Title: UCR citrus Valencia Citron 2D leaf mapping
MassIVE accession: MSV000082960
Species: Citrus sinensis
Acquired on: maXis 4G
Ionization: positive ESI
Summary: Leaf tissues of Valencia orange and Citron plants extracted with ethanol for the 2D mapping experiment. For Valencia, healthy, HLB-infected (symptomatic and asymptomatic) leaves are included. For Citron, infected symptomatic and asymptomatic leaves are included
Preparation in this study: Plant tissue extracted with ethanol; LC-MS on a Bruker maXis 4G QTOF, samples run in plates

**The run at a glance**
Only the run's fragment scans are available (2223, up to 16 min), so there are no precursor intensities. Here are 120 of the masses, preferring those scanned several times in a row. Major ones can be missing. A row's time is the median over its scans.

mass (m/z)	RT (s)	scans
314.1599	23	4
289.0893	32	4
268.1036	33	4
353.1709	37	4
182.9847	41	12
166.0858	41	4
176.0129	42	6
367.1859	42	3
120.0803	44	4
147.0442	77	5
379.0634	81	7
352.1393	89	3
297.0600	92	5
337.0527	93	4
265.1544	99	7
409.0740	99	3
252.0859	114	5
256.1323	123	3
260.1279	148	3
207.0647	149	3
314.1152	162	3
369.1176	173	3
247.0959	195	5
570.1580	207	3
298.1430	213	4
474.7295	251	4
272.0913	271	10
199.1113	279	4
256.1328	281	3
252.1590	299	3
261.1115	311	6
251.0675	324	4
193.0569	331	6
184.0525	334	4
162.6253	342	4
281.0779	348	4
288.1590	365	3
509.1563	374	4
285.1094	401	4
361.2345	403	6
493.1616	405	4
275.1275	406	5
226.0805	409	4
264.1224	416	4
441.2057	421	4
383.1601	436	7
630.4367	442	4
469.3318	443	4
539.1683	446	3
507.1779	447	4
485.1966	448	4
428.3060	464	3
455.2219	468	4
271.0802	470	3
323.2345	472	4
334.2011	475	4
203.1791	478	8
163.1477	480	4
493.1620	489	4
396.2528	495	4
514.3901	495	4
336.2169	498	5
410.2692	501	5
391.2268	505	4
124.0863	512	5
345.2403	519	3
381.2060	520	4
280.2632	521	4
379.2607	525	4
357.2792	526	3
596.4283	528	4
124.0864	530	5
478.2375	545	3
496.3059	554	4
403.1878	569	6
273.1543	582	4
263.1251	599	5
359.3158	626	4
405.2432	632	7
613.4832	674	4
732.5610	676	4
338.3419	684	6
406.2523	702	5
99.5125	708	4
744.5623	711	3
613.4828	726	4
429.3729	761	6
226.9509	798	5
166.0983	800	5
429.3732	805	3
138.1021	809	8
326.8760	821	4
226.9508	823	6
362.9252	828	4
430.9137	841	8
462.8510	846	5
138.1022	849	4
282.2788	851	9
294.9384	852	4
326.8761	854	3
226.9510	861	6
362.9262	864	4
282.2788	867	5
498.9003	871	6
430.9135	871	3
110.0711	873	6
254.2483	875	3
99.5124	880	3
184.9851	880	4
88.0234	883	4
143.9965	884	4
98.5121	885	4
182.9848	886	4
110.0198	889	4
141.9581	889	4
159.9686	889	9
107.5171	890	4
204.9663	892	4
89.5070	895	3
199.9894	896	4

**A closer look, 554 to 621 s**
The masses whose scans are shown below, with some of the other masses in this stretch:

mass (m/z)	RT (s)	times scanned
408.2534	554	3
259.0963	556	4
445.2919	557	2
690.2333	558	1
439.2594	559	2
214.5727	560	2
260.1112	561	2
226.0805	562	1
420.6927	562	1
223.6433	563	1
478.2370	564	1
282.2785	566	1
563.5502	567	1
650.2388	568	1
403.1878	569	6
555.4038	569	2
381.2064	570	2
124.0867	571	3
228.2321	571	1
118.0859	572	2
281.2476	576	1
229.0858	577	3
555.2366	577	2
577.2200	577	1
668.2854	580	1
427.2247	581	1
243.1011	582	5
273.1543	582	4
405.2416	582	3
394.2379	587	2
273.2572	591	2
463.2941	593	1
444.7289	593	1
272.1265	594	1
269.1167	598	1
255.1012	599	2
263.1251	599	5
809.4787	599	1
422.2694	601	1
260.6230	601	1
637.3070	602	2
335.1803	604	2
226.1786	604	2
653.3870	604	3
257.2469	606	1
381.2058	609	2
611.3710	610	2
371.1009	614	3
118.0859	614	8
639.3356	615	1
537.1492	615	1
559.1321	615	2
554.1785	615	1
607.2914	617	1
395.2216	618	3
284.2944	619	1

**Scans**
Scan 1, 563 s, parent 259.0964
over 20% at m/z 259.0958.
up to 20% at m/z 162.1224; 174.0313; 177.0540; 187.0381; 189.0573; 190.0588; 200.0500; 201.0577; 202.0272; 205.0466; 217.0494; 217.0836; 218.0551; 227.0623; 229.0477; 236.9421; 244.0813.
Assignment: Ion formula probably C15H15O4+.

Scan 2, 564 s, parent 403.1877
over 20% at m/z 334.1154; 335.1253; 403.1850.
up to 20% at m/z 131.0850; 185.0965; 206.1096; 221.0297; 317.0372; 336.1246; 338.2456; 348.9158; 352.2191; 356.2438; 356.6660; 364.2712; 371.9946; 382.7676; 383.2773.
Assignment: Ion formula probably C24H28NaO4+.
Chance of each structure for C24H28O4 [M+Na]+:
  Ponfolin, C=CC(C)(C)Oc1c2c(c(C(C)(C)C=C)c3oc(=O)ccc13)OC(C)(C)C=C2 18%
  none of these 82%
Peak formulas, by exact mass:
  403.1850 C24H28NaO4+ precursor
  335.1253 C19H20NaO4+ (loss of C5H8)
  334.1154 C19H19NaO4+•
  185.0965 C13H13O+
  131.0850 C10H11+

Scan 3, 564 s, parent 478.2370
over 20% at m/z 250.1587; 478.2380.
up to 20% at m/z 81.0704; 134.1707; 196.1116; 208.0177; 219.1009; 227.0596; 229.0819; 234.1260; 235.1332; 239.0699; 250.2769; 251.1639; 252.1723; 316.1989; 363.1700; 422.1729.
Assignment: Small ions: 81.0704 C6H9+.

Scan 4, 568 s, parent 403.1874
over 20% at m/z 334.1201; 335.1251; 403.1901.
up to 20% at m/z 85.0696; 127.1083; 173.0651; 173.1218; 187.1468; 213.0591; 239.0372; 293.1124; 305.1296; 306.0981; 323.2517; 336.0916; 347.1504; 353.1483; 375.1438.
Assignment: Losses from the precursor: C5H8 to 335.1251.

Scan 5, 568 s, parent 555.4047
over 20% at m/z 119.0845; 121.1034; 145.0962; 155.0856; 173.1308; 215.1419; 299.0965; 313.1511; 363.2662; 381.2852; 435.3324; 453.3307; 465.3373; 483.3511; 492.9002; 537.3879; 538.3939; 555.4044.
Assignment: Ion formula probably C35H55O5+. Much of the strong signal is not assigned to this ion.

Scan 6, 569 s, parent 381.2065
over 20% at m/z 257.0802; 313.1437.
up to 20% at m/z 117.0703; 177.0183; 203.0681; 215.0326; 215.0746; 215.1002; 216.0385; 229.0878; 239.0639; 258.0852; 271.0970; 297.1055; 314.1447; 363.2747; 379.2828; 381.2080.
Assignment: C24H29O4+; most likely C24H28O4 as [M+H]+. No structure assigned.
Chance of each structure for C24H28O4 [M+H]+:
  Ponfolin, C=CC(C)(C)Oc1c2c(c(C(C)(C)C=C)c3oc(=O)ccc13)OC(C)(C)C=C2 48%
  Clausarin, C=CC(C)(C)c1cc2c(O)c3c(c(C(C)(C)C=C)c2oc1=O)OC(C)(C)C=C3 6%
  none of these 46%
Peak formulas, by exact mass:
  381.2080 C24H29O4+ precursor
  313.1437 C19H21O4+ (loss of C5H8)
  271.0970 C16H15O4+
  257.0802 C15H13O4+
  215.0326 C12H7O4+

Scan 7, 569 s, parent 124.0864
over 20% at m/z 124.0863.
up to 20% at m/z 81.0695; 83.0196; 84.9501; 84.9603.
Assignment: C6H10N3+; most likely C6H9N3 as [M+H]+. No structure assigned.

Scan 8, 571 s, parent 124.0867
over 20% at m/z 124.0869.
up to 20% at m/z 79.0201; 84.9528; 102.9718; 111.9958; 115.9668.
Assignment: Ion formula probably C6H10N3+.

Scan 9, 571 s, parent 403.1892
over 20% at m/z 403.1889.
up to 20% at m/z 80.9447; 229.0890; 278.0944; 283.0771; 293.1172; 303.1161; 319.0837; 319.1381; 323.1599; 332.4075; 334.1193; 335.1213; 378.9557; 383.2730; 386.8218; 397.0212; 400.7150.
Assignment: Comes out with scan 6, and the two masses fit one molecule, C24H28O4, as [M+H]+ there and [M+Na]+ here. So this ion is probably C24H28NaO4+.

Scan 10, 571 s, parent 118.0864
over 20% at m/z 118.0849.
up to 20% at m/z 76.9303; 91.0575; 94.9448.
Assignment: Ion formula probably C5H12NO2+. A better scan would help confirm this.

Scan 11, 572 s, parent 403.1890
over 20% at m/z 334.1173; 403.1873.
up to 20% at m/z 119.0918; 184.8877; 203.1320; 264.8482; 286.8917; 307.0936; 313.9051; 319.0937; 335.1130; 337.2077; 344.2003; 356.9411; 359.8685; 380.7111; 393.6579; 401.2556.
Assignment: Appears at about the same time as scan 6, and the two masses fit one molecule, C24H28O4, as [M+H]+ there and [M+Na]+ here. The ion is then C24H28NaO4+.

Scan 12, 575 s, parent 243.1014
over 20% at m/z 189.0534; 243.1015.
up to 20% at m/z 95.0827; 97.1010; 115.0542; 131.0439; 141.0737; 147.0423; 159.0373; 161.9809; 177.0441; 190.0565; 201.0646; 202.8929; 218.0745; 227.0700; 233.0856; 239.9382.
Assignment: Ion formula probably C15H15O3+.

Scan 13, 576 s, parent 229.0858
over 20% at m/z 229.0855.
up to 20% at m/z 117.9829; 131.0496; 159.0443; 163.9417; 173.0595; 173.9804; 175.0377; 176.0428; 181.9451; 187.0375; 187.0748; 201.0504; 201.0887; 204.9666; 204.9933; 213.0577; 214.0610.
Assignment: C14H13O3+; most likely C14H12O3 as [M+H]+. No structure assigned. A better scan would help confirm this.
Peak formulas, by exact mass:
  229.0855 C14H13O3+ precursor
  214.0610 C13H10O3+•
  187.0748 C12H11O2+ (loss of C2H2O)
  187.0375 C11H7O3+ (loss of C3H6)
  175.0377 C10H7O3+ (loss of C4H6)
  173.0595 C11H9O2+ (loss of C3H4O)
  159.0443 C10H7O2+ (loss of C4H6O)
  131.0496 C9H7O+ (loss of C5H6O2)

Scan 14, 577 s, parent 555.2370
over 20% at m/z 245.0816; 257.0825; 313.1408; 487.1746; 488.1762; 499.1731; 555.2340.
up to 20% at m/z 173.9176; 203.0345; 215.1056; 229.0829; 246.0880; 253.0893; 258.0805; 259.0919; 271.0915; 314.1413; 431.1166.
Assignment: Ion formula probably C34H35O7+. Another ion of the same compound would help confirm this.

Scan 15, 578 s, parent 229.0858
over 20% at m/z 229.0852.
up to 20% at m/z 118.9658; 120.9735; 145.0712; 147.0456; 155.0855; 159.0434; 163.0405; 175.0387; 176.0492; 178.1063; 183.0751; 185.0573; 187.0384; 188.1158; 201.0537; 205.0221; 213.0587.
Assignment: The ion is C14H13O3+. Likely class: Coumarins and derivatives.
Chance of each structure:
  Marmesin, CC(C)(O)C1Cc2cc3ccc(=O)oc3cc2O1 as [M+H-H2O]+ 25%
  2-prop-1-en-2-yl-2,3-dihydrofuro[2,3-g]chromen-6-one, C=C(C)C1Cc2cc3oc(=O)ccc3cc2O1 as [M+H]+ 9%
  CC1(C)Oc2ccc3ccc(=O)oc3c2CC1O as [M+H-H2O]+ 7%
  none of these 59%
Peak formulas, by exact mass:
  229.0852 C14H13O3+ precursor
  201.0537 C12H9O3+ (loss of C2H4)
  187.0384 C11H7O3+ (loss of C3H6)
  175.0387 C10H7O3+ (loss of C4H6)
  159.0434 C10H7O2+ (loss of C4H6O)
  155.0855 C12H11+ (loss of C2H2O3)

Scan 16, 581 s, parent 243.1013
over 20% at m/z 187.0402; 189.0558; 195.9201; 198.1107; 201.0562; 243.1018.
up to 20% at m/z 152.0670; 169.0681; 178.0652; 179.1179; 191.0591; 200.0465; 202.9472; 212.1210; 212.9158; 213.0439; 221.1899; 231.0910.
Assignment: The ion is C15H15O3+. A better scan would help confirm this.

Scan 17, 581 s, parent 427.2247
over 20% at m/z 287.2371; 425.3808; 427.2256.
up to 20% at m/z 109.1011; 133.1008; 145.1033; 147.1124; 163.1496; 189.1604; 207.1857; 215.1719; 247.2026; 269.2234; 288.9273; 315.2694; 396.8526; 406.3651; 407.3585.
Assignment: Small ions: 147.1124 C6H15N2O2+, 133.1008 C10H13+, 109.1011 C8H13+.

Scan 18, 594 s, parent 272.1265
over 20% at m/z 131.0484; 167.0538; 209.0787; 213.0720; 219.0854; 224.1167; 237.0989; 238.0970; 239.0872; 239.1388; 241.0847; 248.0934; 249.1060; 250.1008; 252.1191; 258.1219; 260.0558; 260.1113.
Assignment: Losses from the precursor: HF to 252.1191, CH5N to 241.0847.

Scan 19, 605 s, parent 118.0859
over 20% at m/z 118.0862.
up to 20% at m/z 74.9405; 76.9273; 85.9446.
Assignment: The ion is C5H12NO2+.

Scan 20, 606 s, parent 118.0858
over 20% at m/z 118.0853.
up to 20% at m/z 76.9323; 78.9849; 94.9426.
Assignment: The ion is C5H12NO2+.

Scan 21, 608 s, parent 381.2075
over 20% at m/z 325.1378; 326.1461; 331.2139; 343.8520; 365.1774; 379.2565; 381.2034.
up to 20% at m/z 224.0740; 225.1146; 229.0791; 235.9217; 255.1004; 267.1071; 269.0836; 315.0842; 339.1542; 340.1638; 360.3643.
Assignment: The ion is C24H29O4+. A better scan would help confirm this. Much of the strong signal is not assigned to this ion.

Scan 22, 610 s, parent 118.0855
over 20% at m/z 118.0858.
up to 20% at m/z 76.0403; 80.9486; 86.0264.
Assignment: The ion is C5H12NO2+. A better scan would help confirm this.

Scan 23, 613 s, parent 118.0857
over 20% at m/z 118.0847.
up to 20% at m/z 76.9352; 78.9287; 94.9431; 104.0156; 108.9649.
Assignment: Ion formula probably C5H12NO2+.

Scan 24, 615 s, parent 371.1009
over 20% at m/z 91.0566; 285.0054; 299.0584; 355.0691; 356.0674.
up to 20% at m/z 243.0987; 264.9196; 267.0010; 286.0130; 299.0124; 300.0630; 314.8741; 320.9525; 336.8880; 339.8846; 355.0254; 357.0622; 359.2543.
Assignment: Likely siloxane background ion. A better scan would help confirm this.

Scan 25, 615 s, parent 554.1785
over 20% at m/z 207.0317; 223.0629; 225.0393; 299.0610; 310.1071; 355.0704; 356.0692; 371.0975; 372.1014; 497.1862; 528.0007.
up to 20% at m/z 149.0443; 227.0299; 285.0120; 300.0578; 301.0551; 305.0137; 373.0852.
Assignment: Likely siloxane background ion. A better scan would help confirm this.

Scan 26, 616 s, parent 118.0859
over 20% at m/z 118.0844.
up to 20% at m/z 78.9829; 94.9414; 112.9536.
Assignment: Ion formula probably C5H12NO2+. A better scan would help confirm this.

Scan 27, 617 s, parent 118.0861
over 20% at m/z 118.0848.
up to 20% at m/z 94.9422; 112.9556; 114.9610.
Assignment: Ion formula probably C5H12NO2+.

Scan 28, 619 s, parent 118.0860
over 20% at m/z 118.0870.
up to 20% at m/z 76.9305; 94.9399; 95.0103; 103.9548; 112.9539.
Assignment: Ion formula probably C5H12NO2+. A better scan would help confirm this.

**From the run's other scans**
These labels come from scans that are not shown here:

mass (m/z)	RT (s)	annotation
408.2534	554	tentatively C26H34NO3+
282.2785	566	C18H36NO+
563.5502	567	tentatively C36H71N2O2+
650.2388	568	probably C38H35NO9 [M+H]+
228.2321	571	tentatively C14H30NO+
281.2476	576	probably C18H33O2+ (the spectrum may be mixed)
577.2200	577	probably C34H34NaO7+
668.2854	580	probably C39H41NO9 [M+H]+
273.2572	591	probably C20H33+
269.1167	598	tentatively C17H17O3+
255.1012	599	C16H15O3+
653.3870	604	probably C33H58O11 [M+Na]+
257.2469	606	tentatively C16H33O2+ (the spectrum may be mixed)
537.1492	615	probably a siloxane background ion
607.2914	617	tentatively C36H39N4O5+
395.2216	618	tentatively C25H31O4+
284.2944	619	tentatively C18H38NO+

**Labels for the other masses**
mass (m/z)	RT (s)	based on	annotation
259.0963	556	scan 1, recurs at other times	tentatively C15H15O4+ (perhaps background, or a peak's tail)
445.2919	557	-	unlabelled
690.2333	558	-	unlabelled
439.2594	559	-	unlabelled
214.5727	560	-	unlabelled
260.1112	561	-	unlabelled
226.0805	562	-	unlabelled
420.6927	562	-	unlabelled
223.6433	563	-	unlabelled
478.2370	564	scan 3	unlabelled
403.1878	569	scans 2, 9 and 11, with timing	probably [M+Na]+ of the molecule that gives 381.2064 (C24H28O4)
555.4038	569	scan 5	tentatively C35H55O5+ (the spectrum may be mixed)
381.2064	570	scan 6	probably C24H28O4 [M+H]+
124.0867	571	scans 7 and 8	probably C6H9N3 [M+H]+
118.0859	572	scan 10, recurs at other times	tentatively C5H12NO2+ (perhaps background, or a peak's tail)
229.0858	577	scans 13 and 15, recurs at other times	probably C14H12O3 [M+H]+ (perhaps background, or a peak's tail)
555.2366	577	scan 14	tentatively C34H35O7+
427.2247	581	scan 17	unlabelled
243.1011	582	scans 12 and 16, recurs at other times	tentatively C15H15O3+ (perhaps background, or a peak's tail)
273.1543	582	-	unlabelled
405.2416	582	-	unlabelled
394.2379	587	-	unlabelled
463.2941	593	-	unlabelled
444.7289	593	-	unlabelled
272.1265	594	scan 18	unlabelled
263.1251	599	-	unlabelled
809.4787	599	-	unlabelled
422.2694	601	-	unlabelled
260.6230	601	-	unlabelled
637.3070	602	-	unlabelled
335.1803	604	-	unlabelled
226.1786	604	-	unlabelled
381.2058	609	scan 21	probably C24H29O4+ (the spectrum may be mixed)
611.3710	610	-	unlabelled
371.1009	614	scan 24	probably a siloxane background ion
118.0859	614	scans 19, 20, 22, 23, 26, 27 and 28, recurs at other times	probably C5H12NO2+ (perhaps background, or a peak's tail)
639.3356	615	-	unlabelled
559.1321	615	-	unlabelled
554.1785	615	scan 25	probably a siloxane background ion

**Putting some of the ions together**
- At 570 s, 2 masses probably come from one molecule, C24H28O4: 381.2064 [M+H]+ and 403.1878 [M+Na]+.